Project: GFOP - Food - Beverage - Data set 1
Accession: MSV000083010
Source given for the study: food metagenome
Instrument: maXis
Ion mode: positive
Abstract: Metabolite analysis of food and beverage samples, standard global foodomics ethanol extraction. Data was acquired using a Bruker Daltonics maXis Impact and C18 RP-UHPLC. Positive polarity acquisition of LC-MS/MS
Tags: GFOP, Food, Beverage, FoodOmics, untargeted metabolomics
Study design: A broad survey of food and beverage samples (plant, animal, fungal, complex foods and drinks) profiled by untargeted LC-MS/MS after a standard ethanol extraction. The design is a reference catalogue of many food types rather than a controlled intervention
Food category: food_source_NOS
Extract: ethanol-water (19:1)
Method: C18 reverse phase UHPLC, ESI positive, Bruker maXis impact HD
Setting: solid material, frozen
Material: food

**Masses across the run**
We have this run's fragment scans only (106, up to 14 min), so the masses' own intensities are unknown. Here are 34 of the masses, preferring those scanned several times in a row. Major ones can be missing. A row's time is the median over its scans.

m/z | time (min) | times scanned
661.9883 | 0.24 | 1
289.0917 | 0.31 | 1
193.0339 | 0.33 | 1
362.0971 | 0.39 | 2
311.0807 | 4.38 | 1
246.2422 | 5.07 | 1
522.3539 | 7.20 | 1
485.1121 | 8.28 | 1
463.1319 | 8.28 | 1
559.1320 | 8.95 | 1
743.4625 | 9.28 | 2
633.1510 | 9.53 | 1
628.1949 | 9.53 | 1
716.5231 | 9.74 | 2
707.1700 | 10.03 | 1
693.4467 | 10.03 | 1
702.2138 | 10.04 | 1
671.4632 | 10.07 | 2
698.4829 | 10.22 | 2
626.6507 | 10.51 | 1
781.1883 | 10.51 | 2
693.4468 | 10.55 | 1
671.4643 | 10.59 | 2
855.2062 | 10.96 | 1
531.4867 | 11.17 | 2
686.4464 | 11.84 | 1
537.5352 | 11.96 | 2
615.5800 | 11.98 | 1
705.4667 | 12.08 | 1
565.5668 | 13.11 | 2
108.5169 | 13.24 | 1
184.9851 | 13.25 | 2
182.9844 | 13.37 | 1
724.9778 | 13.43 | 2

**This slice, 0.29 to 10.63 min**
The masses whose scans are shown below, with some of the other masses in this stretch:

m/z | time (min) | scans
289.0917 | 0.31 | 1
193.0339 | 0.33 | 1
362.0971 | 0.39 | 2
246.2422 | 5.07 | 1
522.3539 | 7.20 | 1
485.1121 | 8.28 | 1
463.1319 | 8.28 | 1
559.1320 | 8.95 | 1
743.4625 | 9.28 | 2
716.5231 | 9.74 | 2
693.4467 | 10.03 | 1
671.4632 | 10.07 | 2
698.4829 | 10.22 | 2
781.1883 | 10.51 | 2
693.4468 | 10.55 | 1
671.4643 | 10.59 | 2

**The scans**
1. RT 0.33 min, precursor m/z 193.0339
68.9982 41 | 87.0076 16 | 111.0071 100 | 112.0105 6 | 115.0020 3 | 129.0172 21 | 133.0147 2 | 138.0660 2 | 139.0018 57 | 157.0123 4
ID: C6H8O7, seen as [M+H]+. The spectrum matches Citric acid, O=C(O)CC(O)(CC(=O)O)C(=O)O (MSI level 2).
Assigned peaks:
129.0172 C5H5O4+
115.0020 C4H3O4+
111.0071 C5H3O3+
87.0076 C3H3O3+

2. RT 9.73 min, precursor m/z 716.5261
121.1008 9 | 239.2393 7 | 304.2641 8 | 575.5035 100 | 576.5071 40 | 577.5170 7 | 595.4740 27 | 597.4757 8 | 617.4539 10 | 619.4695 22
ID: phosphatidylethanolamine; PE 34:2; C39H74NO8P; [M+H]+. Sum composition; the individual chains are not resolved.
Assigned peaks:
619.4695 C34H68O7P+
617.4539 C34H66O7P+
595.4740 C35H66NO4P+•
577.5170 C37H69O4+
575.5035 C37H67O4+
304.2641 C20H34NO+
121.1008 C9H13+

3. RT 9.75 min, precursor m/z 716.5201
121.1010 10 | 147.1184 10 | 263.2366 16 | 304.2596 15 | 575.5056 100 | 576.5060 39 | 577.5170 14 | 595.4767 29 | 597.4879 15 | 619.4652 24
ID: The ion is C39H75NO8P+. (p = 0.99). Likely class: Glycerophospholipids.
Assigned peaks:
577.5170 C37H69O4+
575.5056 C37H67O4+
263.2366 C18H31O+
121.1010 C9H13+

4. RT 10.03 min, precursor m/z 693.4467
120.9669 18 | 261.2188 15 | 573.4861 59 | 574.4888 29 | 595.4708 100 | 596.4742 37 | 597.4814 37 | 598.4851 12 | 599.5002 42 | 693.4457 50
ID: Lipid PA 34:3 (C37H67O8P, [M+Na]+); chains and positions are not fixed. (p = 0.93).
Assigned peaks:
693.4457 C37H67NaO8P+ precursor
597.4814 C37H66NaO4+
595.4708 C37H64NaO4+
573.4861 C35H66NaO4+
261.2188 C16H30NaO+

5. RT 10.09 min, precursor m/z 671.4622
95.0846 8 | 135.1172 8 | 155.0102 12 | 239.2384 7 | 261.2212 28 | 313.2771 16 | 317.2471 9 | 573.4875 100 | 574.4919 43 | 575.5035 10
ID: Comes out with scan 4, and together they fit one molecule, C37H67O8P, as [M+Na]+ there and [M+H]+ here. That would make the ion C37H68O8P+.
Assigned peaks:
575.5035 C37H67O4+
573.4875 C37H65O4+
317.2471 C21H33O2+
261.2212 C18H29O+
239.2384 C16H31O+
155.0102 C3H8O5P+
135.1172 C10H15+
95.0846 C7H11+

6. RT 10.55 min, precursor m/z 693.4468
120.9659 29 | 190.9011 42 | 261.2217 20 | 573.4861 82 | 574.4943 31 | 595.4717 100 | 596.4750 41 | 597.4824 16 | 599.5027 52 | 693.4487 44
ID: Lipid PA 34:3 (C37H67O8P, [M+Na]+); chains and positions are not fixed. (p = 0.93).
Assigned peaks:
693.4487 C37H67NaO8P+ precursor
597.4824 C37H66NaO4+
595.4717 C37H64NaO4+
573.4861 C35H66NaO4+
261.2217 C18H29O+

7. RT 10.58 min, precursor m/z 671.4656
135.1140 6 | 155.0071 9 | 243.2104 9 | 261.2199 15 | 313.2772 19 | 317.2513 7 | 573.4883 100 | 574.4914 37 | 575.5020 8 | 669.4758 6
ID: Elutes with scan 6, and the two masses fit one molecule, C37H67O8P, as [M+Na]+ there and [M+H]+ here. So this ion is probably C37H68O8P+.
Assigned peaks:
575.5020 C37H67O4+
573.4883 C37H65O4+
261.2199 C18H29O+
243.2104 C18H27+

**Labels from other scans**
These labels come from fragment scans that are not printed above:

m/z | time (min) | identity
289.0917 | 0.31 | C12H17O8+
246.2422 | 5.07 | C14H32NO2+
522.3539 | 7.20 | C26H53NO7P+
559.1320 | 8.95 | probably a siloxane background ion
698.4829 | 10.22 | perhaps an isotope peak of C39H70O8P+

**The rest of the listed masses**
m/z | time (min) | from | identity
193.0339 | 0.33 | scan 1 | putatively Citric acid, C6H8O7 [M+H]+
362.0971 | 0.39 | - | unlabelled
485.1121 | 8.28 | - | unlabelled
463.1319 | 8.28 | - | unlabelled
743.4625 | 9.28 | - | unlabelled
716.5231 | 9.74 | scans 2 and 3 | PE 34:2, C39H74NO8P [M+H]+
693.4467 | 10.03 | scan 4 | PA 34:3, C37H67O8P [M+Na]+
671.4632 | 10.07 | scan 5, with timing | probably [M+H]+ of the molecule that gives 693.4467 (PA 34:3)
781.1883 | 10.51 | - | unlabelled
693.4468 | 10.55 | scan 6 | PA 34:3, C37H67O8P [M+Na]+
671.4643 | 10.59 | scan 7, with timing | probably [M+H]+ of the molecule that gives 693.4468 (PA 34:3)

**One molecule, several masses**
- At 10.03 min, 2 masses probably come from one molecule, PA 34:3 (C37H67O8P): 693.4467 [M+Na]+ and 671.4632 [M+H]+.
- At 10.55 min, 2 masses probably come from one molecule, PA 34:3 (C37H67O8P): 693.4468 [M+Na]+ and 671.4643 [M+H]+.